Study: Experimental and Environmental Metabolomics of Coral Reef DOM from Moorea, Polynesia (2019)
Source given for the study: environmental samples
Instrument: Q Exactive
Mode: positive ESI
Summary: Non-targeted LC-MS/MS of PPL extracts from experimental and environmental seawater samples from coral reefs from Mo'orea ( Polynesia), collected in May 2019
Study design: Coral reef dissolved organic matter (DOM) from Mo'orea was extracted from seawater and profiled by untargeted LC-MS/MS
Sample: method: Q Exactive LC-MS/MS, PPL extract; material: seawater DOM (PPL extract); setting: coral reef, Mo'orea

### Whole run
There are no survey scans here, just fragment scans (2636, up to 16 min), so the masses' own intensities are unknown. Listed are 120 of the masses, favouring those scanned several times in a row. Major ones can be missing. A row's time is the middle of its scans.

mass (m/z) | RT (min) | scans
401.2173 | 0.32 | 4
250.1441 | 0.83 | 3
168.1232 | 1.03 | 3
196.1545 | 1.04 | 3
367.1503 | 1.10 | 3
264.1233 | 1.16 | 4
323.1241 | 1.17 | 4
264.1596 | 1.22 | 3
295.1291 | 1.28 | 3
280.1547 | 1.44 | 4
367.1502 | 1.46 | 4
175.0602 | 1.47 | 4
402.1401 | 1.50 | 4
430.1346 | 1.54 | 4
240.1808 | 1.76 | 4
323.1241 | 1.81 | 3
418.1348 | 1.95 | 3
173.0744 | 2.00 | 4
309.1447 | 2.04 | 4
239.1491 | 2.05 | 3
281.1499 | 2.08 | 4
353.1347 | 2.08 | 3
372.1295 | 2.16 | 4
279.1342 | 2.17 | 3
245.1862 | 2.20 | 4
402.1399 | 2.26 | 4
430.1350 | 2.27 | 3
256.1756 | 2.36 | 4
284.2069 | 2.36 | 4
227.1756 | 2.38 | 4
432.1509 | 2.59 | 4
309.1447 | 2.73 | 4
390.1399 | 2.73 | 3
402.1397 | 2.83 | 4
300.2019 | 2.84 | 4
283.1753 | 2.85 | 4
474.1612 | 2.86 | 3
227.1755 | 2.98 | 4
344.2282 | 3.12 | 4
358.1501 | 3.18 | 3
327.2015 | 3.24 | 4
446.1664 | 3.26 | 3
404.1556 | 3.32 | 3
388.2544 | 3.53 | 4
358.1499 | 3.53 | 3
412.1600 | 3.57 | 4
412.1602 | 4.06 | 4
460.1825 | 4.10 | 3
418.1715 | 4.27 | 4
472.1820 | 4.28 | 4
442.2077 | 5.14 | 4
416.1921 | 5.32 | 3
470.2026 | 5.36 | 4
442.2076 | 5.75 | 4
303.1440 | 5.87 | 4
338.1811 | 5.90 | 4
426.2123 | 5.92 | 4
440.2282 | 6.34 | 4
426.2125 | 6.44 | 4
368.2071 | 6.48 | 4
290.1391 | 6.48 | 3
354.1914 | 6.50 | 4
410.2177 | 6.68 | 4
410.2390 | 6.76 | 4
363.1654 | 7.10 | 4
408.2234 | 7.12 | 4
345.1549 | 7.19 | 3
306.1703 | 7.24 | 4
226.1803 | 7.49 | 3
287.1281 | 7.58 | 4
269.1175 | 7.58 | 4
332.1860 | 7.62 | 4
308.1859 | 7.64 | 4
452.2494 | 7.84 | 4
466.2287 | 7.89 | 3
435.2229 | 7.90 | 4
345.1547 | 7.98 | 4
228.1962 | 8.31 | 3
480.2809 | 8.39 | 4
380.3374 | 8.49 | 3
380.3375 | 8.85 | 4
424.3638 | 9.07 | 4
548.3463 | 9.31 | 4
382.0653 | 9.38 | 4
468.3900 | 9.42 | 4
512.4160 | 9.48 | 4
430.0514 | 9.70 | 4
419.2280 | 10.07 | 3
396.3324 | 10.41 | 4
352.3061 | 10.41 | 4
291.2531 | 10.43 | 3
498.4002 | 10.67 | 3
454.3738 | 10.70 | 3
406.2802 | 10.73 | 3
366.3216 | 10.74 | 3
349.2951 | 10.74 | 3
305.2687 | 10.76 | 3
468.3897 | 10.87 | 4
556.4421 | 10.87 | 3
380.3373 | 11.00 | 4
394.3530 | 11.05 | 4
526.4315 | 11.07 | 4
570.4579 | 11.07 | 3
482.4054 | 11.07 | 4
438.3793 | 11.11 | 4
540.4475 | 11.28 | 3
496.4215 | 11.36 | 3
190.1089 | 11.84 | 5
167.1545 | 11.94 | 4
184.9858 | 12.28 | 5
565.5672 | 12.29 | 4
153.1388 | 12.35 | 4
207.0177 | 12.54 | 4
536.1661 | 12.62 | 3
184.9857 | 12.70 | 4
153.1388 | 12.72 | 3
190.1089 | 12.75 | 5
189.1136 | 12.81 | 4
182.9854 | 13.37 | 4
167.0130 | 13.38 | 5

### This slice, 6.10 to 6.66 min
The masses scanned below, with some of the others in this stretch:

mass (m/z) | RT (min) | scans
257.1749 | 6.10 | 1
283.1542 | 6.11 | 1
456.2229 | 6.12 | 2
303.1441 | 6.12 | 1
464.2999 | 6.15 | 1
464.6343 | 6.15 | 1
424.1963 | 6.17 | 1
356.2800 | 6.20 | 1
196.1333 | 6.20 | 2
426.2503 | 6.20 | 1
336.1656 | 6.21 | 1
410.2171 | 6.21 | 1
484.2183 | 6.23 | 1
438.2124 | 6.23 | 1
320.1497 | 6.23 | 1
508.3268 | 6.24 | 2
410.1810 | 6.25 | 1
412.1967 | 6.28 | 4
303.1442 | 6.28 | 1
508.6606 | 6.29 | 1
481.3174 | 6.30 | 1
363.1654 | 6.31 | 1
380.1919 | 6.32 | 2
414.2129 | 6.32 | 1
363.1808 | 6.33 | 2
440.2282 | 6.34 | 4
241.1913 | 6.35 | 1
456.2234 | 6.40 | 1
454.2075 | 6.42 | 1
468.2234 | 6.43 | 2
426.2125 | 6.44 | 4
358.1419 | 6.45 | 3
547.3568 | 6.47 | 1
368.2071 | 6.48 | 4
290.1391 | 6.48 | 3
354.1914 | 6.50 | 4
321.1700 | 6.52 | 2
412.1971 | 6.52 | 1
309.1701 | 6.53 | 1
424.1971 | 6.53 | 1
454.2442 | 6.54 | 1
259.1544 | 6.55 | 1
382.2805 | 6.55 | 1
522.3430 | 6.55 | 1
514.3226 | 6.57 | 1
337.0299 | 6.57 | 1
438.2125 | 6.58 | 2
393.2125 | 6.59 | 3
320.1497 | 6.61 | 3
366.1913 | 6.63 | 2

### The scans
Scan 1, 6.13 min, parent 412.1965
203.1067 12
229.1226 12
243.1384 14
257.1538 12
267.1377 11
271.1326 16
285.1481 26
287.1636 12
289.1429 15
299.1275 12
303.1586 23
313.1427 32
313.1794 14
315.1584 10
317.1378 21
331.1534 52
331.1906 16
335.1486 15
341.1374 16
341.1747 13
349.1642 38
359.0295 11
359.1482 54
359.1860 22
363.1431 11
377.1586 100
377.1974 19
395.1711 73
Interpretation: Likely formula C20H26O8 ([M+NH4]+, ion C20H30NO8+). (p = 0.99).
Fragment ions: 203.1067: C13H15O2+; 229.1226: C15H17O2+; 243.1384: C16H19O2+; 257.1538: C17H21O2+; 267.1377: C18H19O2+; 271.1326: C17H19O3+; 285.1481: C18H21O3+; 287.1636: C18H23O3+; 289.1429: C17H21O4+; 299.1275: C18H19O4+; 303.1586: C18H23O4+; 315.1584: C19H23O4+; 317.1378: C18H21O5+; 331.1534: C19H23O5+; 335.1486: C18H23O6+ (C2H7NO2 lost); 349.1642: C19H25O6+ (CH5NO2 lost); 359.1482: C20H23O6+ (2 H2O + NH3 lost); 363.1431: C19H23O7+; 395.1711: C20H27O8+ (NH3 lost)

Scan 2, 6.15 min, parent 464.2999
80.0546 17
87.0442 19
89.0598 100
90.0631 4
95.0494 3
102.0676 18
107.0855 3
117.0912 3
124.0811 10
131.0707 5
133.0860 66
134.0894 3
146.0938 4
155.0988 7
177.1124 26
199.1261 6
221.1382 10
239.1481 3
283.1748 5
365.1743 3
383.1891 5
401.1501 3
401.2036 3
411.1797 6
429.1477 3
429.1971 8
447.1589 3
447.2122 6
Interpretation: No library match. Ranked ion formulas (unconfirmed): C26H42NO6+, score 0.09. Fragments with one fitting formula: 133.0860 C6H13O3+, 89.0598 C4H9O2+, 87.0442 C4H7O2+.

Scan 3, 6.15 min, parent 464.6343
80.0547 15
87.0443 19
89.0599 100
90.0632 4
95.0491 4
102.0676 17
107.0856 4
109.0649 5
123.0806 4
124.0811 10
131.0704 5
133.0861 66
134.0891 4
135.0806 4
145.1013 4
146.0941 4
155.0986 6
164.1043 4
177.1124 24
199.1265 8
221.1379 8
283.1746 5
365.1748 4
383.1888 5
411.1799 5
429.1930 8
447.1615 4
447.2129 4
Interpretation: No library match. No confident formula. Fragments with one fitting formula: 133.0861 C6H13O3+, 89.0599 C4H9O2+, 87.0443 C4H7O2+.

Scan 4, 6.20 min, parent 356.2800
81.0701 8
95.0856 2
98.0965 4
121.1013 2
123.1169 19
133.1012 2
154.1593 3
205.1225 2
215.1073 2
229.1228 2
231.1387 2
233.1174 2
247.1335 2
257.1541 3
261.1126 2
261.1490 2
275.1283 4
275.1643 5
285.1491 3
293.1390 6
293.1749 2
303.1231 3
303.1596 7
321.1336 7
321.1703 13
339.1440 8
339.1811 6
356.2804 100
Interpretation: Likely formula C20H37NO4 ([M+H]+, ion C20H38NO4+).

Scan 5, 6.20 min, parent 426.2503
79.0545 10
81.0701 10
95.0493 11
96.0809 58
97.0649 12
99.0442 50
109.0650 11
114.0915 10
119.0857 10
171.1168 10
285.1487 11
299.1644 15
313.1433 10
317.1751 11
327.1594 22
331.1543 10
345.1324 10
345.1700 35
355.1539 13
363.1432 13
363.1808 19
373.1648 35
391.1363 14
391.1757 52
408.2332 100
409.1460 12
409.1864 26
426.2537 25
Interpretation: Ion formula probably C22H36NO7+. A better scan would help confirm this.

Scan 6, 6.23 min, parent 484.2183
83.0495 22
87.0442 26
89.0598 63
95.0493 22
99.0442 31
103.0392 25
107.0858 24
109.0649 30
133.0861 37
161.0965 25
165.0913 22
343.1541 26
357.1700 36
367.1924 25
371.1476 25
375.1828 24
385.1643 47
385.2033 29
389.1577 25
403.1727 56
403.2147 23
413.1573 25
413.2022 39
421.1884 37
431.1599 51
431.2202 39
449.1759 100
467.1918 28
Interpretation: Likely formula C23H30O10 ([M+NH4]+, ion C23H34NO10+). (p = 0.88).
Fragment ions: 83.0495: C5H7O+; 87.0442: C4H7O2+; 89.0598: C4H9O2+; 95.0493: C6H7O+; 99.0442: C5H7O2+; 103.0392: C4H7O3+; 107.0858: C8H11+; 109.0649: C7H9O+; 133.0861: C6H13O3+; 161.0965: C11H13O+; 165.0913: C10H13O2+; 343.1541: C20H23O5+; 357.1700: C21H25O5+; 385.1643: C22H25O6+; 467.1918: C23H31O10+ (NH3 lost)

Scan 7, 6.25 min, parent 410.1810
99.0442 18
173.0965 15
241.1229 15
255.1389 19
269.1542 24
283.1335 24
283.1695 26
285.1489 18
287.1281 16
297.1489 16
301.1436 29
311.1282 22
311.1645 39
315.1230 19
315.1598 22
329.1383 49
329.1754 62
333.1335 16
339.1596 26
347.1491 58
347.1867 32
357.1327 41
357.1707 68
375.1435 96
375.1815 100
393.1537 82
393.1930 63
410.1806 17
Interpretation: Likely formula C20H24O8 ([M+NH4]+, ion C20H28NO8+). (p = 0.94).
Fragment ions: 99.0442: C5H7O2+; 173.0965: C12H13O+; 241.1229: C16H17O2+; 255.1389: C17H19O2+; 269.1542: C18H21O2+; 283.1335: C18H19O3+; 283.1695: C19H23O2+; 285.1489: C18H21O3+; 287.1281: C17H19O4+; 297.1489: C19H21O3+; 301.1436: C18H21O4+; 311.1282: C19H19O4+; 315.1230: C18H19O5+; 315.1598: C19H23O4+ (CH5NO4 lost); 329.1383: C19H21O5+; 333.1335: C18H21O6+ (C2H7NO2 lost); 347.1491: C19H23O6+ (CH5NO2 lost); 357.1327: C20H21O6+ (2 H2O + NH3 lost); 375.1435: C20H23O7+ (H2O + NH3 lost); 393.1537: C20H25O8+ (NH3 lost); 410.1806: C20H28NO8+ precursor

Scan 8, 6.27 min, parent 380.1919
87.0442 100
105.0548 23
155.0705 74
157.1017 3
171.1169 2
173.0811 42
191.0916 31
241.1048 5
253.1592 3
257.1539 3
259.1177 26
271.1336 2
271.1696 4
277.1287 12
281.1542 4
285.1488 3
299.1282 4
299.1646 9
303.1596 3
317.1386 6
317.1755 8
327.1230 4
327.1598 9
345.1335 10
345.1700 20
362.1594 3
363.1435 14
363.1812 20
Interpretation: [M+NH4]+ of C16H26O9; best candidate, uncertain: CC(O)CC(=O)OC(C)CC(=O)OC(C)CC(=O)OC(C)CC(=O)O. (p = 0.69). Likely class: Carboxylic acids and derivatives.
Fragment ions: 87.0442: C4H7O2+; 105.0548: C4H9O3+; 155.0705: C8H11O3+; 173.0811: C8H13O4+; 191.0916: C8H15O5+; 259.1177: C12H19O6+; 277.1287: C12H21O7+
Ranked candidates for C16H26O9 [M+NH4]+: CC(O)CC(=O)OC(C)CC(=O)OC(C)CC(=O)OC(C)CC(=O)O: 0.69; not listed: 0.31

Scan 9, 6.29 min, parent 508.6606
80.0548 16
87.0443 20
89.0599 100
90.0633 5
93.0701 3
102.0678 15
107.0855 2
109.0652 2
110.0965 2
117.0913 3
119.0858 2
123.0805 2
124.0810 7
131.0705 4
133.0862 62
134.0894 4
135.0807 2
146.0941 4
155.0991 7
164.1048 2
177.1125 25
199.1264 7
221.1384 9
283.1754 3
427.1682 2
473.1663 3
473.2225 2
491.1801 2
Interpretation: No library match. No confident formula. Fragments with one fitting formula: 133.0862 C6H13O3+, 89.0599 C4H9O2+, 87.0443 C4H7O2+.

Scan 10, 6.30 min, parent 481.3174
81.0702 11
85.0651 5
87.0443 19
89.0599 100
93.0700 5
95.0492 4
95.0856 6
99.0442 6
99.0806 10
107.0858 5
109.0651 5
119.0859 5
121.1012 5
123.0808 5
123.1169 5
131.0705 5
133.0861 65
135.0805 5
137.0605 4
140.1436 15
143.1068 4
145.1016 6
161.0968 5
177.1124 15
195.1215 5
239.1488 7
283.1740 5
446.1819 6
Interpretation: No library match. No confident formula. Fragments with one fitting formula: 145.1016 C11H13+, 140.1436 C9H18N+, 133.0861 C6H13O3+, 123.1169 C9H15+, 123.0808 C8H11O+, 109.0651 C7H9O+, 107.0858 C8H11+, 99.0806 C6H11O+, 99.0442 C5H7O2+, 95.0856 C7H11+, 89.0599 C4H9O2+, 87.0443 C4H7O2+, 81.0702 C6H9+.

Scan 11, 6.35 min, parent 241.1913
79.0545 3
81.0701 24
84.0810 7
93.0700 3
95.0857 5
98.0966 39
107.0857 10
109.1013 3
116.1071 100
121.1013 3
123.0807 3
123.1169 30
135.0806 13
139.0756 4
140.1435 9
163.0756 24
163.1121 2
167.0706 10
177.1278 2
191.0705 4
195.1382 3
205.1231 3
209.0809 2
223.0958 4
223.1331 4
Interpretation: Likely formula C13H24N2O2 ([M+H]+, ion C13H25N2O2+). (p = 0.89).
Fragment ions: 81.0701: C6H9+; 84.0810: C5H10N+; 95.0857: C7H11+; 98.0966: C6H12N+; 107.0857: C8H11+; 116.1071: C6H14NO+; 123.1169: C9H15+; 139.0756: C8H11O2+; 140.1435: C9H18N+

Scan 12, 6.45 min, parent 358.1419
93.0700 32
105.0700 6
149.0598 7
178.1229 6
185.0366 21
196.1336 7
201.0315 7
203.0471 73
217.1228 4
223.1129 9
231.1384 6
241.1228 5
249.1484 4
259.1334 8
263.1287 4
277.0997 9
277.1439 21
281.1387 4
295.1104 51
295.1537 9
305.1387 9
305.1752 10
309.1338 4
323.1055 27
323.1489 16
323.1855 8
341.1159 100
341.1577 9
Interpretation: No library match. Ranked ion formulas (unconfirmed): C16H25NO6P+, score 0.73; C17H25ClNO5+, score 0.13; C21H21NNaO3+, score 0.10. Assuming C16H25NO6P+: assigned ions: 341.1159 C16H22O6P+, 323.1055 C16H20O5P+, 295.1104 C15H20O4P+, 277.0997 C15H18O3P+, 259.1334 C16H19O3+, 231.1384 C15H19O2+, 203.0471 C8H12O4P+, 201.0315 C8H10O4P+, 196.1336 C11H18NO2+, 185.0366 C8H10O3P+, 178.1229 C11H16NO+, 149.0598 C9H9O2+, 105.0700 C8H9+, 93.0700 C7H9+. Losses from the precursor: NH3 to 341.1159, H2O + NH3 to 323.1055.

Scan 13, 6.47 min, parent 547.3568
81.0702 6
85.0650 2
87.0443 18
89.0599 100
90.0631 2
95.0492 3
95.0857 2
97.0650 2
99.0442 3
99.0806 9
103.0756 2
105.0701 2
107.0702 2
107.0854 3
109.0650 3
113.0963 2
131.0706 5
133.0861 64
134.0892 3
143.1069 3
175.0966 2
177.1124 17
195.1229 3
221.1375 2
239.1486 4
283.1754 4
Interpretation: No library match. No confident formula. Fragments with one fitting formula: 133.0861 C6H13O3+, 99.0806 C6H11O+, 89.0599 C4H9O2+, 87.0443 C4H7O2+, 81.0702 C6H9+.

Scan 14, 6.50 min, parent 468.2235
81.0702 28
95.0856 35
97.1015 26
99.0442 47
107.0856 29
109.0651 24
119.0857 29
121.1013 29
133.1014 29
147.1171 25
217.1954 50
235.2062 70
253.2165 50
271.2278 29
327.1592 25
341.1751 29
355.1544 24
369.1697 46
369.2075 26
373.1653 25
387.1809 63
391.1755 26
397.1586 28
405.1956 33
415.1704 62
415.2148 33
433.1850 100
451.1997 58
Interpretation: Likely formula C23H30O9 ([M+NH4]+, ion C23H34NO9+). (p = 0.94).
Fragment ions: 81.0702: C6H9+; 95.0856: C7H11+; 97.1015: C7H13+; 99.0442: C5H7O2+; 107.0856: C8H11+; 109.0651: C7H9O+; 119.0857: C9H11+; 121.1013: C9H13+; 133.1014: C10H13+; 147.1171: C11H15+; 217.1954: C16H25+; 235.2062: C16H27O+; 253.2165: C16H29O2+; 327.1592: C20H23O4+; 341.1751: C21H25O4+; 355.1544: C21H23O5+; 369.1697: C22H25O5+; 373.1653: C21H25O6+; 387.1809: C22H27O6+; 391.1755: C21H27O7+ (C2H7NO2 lost); 433.1850: C23H29O8+ (H2O + NH3 lost)

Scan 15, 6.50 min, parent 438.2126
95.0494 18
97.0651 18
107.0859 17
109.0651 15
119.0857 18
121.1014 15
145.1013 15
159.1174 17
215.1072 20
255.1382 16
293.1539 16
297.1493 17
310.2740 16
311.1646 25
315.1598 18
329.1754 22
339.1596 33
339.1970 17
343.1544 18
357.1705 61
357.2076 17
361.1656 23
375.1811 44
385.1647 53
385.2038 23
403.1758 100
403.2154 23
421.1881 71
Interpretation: Likely formula C22H28O8 ([M+NH4]+, ion C22H32NO8+). (p = 0.97).
Fragment ions: 95.0494: C6H7O+; 97.0651: C6H9O+; 107.0859: C8H11+; 109.0651: C7H9O+; 119.0857: C9H11+; 121.1014: C9H13+; 145.1013: C11H13+; 159.1174: C12H15+; 215.1072: C14H15O2+; 255.1382: C17H19O2+; 293.1539: C20H21O2+; 297.1493: C19H21O3+; 311.1646: C20H23O3+; 315.1598: C19H23O4+; 329.1754: C20H25O4+; 339.1596: C21H23O4+; 343.1544: C20H23O5+; 357.1705: C21H25O5+; 361.1656: C20H25O6+ (C2H7NO2 lost); 375.1811: C21H27O6+ (CH5NO2 lost); 385.1647: C22H25O6+ (2 H2O + NH3 lost); 403.1758: C22H27O7+ (H2O + NH3 lost)

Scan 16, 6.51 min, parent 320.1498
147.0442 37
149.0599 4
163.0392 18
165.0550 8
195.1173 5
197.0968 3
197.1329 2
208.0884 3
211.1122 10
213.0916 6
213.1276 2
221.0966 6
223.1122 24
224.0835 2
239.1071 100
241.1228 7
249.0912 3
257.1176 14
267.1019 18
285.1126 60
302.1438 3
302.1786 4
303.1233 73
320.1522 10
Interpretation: Likely formula C17H18O5 ([M+NH4]+, ion C17H22NO5+). (p = 0.99).
Fragment ions: 147.0442: C9H7O2+; 163.0392: C9H7O3+; 165.0550: C9H9O3+; 195.1173: C15H15+; 211.1122: C15H15O+; 213.0916: C14H13O2+; 221.0966: C16H13O+; 223.1122: C16H15O+; 239.1071: C16H15O2+; 241.1228: C16H17O2+ (CH5NO3 lost); 257.1176: C16H17O3+ (CH5NO2 lost); 267.1019: C17H15O3+ (2 H2O + NH3 lost); 285.1126: C17H17O4+ (H2O + NH3 lost); 303.1233: C17H19O5+ (NH3 lost); 320.1522: C17H22NO5+ precursor

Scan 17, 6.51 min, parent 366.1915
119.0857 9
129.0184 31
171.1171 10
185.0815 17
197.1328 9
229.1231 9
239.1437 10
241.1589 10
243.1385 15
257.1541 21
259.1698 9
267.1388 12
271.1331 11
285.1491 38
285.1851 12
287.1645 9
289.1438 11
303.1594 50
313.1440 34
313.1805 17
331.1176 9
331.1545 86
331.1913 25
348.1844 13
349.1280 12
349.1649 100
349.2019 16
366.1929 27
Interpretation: Ion formula C19H28NO6+; adduct and structure open. (p = 1.00).
Fragment ions: 119.0857: C9H11+; 129.0184: C5H5O4+; 171.1171: C13H15+; 185.0815: C9H13O4+; 197.1328: C15H17+; 229.1231: C15H17O2+; 239.1437: C17H19O+; 241.1589: C17H21O+; 243.1385: C16H19O2+; 257.1541: C17H21O2+; 259.1698: C17H23O2+; 267.1388: C18H19O2+; 271.1331: C17H19O3+; 285.1491: C18H21O3+; 287.1645: C18H23O3+ (CH5NO3 lost); 289.1438: C17H21O4+ (C2H7NO2 lost); 303.1594: C18H23O4+ (CH5NO2 lost); 313.1440: C19H21O4+ (2 H2O + NH3 lost); 331.1545: C19H23O5+ (H2O + NH3 lost); 349.1649: C19H25O6+ (NH3 lost); 366.1929: C19H28NO6+ precursor

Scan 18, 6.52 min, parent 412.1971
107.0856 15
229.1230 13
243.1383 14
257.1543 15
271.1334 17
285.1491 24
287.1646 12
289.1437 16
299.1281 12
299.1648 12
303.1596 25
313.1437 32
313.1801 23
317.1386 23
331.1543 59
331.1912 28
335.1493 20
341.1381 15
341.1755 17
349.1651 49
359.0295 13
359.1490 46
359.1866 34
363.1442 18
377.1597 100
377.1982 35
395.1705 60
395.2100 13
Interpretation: Likely formula C20H26O8 ([M+NH4]+, ion C20H30NO8+). (p = 0.97).
Fragment ions: 107.0856: C8H11+; 229.1230: C15H17O2+; 243.1383: C16H19O2+; 257.1543: C17H21O2+; 271.1334: C17H19O3+; 285.1491: C18H21O3+; 287.1646: C18H23O3+; 289.1437: C17H21O4+; 299.1281: C18H19O4+; 299.1648: C19H23O3+; 303.1596: C18H23O4+; 313.1437: C19H21O4+; 317.1386: C18H21O5+; 331.1543: C19H23O5+; 335.1493: C18H23O6+ (C2H7NO2 lost); 341.1381: C20H21O5+; 349.1651: C19H25O6+ (CH5NO2 lost); 359.1490: C20H23O6+ (2 H2O + NH3 lost); 363.1442: C19H23O7+; 377.1597: C20H25O7+ (H2O + NH3 lost); 395.1705: C20H27O8+ (NH3 lost)

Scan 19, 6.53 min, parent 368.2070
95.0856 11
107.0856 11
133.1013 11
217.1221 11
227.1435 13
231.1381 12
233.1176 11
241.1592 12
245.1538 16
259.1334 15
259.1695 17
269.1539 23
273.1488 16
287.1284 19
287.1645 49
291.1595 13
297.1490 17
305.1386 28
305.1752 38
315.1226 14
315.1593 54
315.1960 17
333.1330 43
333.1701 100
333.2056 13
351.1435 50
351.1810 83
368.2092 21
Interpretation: Likely formula C19H26O6 ([M+NH4]+, ion C19H30NO6+). (p = 0.99).
Fragment ions: 95.0856: C7H11+; 107.0856: C8H11+; 133.1013: C10H13+; 217.1221: C14H17O2+; 227.1435: C16H19O+; 231.1381: C15H19O2+; 233.1176: C14H17O3+; 241.1592: C17H21O+; 245.1538: C16H21O2+; 259.1334: C16H19O3+; 259.1695: C17H23O2+; 269.1539: C18H21O2+; 273.1488: C17H21O3+; 287.1284: C17H19O4+; 287.1645: C18H23O3+; 291.1595: C17H23O4+ (C2H7NO2 lost); 297.1490: C19H21O3+; 305.1386: C17H21O5+; 305.1752: C18H25O4+ (CH5NO2 lost); 315.1593: C19H23O4+ (2 H2O + NH3 lost); 333.1701: C19H25O5+ (H2O + NH3 lost); 351.1810: C19H27O6+ (NH3 lost); 368.2092: C19H30NO6+ precursor

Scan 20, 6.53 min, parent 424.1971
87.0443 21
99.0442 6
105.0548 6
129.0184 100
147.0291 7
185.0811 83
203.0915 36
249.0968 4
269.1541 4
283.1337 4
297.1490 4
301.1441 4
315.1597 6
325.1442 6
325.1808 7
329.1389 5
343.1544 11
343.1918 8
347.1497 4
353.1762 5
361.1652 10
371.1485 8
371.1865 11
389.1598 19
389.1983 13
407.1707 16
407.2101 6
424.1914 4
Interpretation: Likely formula C21H26O8 ([M+NH4]+, ion C21H30NO8+). (p = 0.95).
Fragment ions: 87.0443: C4H7O2+; 99.0442: C5H7O2+; 105.0548: C4H9O3+; 129.0184: C5H5O4+; 147.0291: C5H7O5+; 185.0811: C9H13O4+; 203.0915: C9H15O5+; 249.0968: C10H17O7+; 297.1490: C19H21O3+; 315.1597: C19H23O4+; 325.1442: C20H21O4+; 329.1389: C19H21O5+; 343.1544: C20H23O5+; 361.1652: C20H25O6+ (CH5NO2 lost); 371.1485: C21H23O6+ (2 H2O + NH3 lost); 389.1598: C21H25O7+ (H2O + NH3 lost); 407.1707: C21H27O8+ (NH3 lost)

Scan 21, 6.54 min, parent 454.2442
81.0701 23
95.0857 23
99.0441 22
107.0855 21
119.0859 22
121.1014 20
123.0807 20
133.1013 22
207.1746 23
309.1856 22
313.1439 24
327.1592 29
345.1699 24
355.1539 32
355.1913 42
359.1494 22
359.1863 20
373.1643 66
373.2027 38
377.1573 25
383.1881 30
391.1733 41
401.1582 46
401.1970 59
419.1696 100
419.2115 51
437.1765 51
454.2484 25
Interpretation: Likely formula C23H32O8 ([M+NH4]+, ion C23H36NO8+). (p = 0.96).
Fragment ions: 81.0701: C6H9+; 95.0857: C7H11+; 99.0441: C5H7O2+; 107.0855: C8H11+; 119.0859: C9H11+; 121.1014: C9H13+; 123.0807: C8H11O+; 133.1013: C10H13+; 207.1746: C14H23O+; 309.1856: C21H25O2+; 327.1592: C20H23O4+; 345.1699: C20H25O5+; 355.1539: C21H23O5+; 355.1913: C22H27O4+; 359.1494: C20H23O6+; 359.1863: C21H27O5+; 373.1643: C21H25O6+; 373.2027: C22H29O5+; 401.1970: C23H29O6+ (2 H2O + NH3 lost); 454.2484: C23H36NO8+ precursor

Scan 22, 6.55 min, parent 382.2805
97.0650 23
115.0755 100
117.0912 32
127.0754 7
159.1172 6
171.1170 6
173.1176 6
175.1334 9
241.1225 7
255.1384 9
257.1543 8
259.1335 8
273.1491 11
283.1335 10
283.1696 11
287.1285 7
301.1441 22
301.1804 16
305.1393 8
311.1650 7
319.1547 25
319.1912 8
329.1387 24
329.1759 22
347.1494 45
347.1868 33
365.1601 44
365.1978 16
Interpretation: Likely formula C18H36O7 ([M+NH4]+, ion C18H40NO7+). Some main peaks are unassigned, so the spectrum may be mixed.

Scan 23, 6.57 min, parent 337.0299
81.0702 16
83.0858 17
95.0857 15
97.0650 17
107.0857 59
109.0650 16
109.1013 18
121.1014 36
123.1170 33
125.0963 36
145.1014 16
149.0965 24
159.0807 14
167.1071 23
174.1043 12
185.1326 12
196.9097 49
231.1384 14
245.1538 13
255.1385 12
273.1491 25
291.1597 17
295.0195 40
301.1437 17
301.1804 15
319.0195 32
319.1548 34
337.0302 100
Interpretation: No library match. No confident formula. Losses from the precursor: H2O to 319.0195, C2H2O to 295.0195. Fragments with one fitting formula: 125.0963 C8H13O+, 123.1170 C9H15+, 121.1014 C9H13+, 109.1013 C8H13+, 109.0650 C7H9O+, 107.0857 C8H11+, 97.0650 C6H9O+, 95.0857 C7H11+, 83.0858 C6H11+, 81.0702 C6H9+.

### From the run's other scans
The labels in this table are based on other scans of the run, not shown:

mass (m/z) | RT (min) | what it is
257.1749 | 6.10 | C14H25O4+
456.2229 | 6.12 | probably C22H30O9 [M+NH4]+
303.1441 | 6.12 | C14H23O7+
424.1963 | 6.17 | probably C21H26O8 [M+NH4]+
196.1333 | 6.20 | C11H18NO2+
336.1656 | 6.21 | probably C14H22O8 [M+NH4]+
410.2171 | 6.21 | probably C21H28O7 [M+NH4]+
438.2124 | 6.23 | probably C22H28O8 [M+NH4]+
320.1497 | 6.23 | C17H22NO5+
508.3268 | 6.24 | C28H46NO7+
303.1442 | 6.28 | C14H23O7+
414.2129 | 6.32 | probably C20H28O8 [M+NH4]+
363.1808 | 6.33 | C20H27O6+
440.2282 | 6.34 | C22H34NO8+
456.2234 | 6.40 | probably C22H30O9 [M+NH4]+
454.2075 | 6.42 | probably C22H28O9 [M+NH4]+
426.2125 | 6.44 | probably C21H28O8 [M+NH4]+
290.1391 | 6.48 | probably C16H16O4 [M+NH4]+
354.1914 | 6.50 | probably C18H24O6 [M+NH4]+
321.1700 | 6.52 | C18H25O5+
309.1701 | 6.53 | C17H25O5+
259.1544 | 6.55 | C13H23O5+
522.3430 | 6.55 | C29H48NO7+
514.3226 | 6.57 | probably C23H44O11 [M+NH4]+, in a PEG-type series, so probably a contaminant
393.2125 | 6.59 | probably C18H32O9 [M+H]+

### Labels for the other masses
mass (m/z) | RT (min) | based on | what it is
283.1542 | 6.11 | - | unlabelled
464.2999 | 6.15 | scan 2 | unlabelled
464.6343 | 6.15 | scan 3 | unlabelled
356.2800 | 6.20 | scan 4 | probably C20H37NO4 [M+H]+
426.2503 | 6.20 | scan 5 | tentatively C22H36NO7+
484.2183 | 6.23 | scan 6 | probably C23H30O10 [M+NH4]+
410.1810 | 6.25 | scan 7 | probably C20H24O8 [M+NH4]+
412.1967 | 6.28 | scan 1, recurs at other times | probably C20H26O8 [M+NH4]+ (perhaps background, or a peak's tail)
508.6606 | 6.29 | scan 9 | unlabelled
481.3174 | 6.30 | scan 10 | unlabelled
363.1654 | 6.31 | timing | probably [M+H]+ of the molecule that gives 380.1919 (C16H26O9)
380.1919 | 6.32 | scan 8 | tentatively CC(O)CC(=O)OC(C)CC(=O)OC(C)CC(=O)OC(C)CC(=O)O, C16H26O9 [M+NH4]+
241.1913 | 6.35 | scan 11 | probably C13H24N2O2 [M+H]+
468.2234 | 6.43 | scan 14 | probably C23H30O9 [M+NH4]+
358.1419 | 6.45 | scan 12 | unlabelled
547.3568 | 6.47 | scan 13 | unlabelled
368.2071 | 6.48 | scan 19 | probably C19H26O6 [M+NH4]+
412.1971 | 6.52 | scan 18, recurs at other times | probably C20H26O8 [M+NH4]+ (perhaps background, or a peak's tail)
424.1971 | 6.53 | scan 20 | probably C21H26O8 [M+NH4]+
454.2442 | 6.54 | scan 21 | probably C23H32O8 [M+NH4]+
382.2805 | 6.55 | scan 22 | probably C18H36O7 [M+NH4]+ (the spectrum may be mixed)
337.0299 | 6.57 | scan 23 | unlabelled
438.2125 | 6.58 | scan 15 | probably C22H28O8 [M+NH4]+
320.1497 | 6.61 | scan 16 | probably C17H18O5 [M+NH4]+
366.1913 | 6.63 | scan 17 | C19H28NO6+

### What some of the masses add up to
- At 6.32 min, 2 masses probably come from one molecule, tentatively CC(O)CC(=O)OC(C)CC(=O)OC(C)CC(=O)OC(C)CC(=O)O (C16H26O9): 380.1919 [M+NH4]+ and 363.1654 [M+H]+.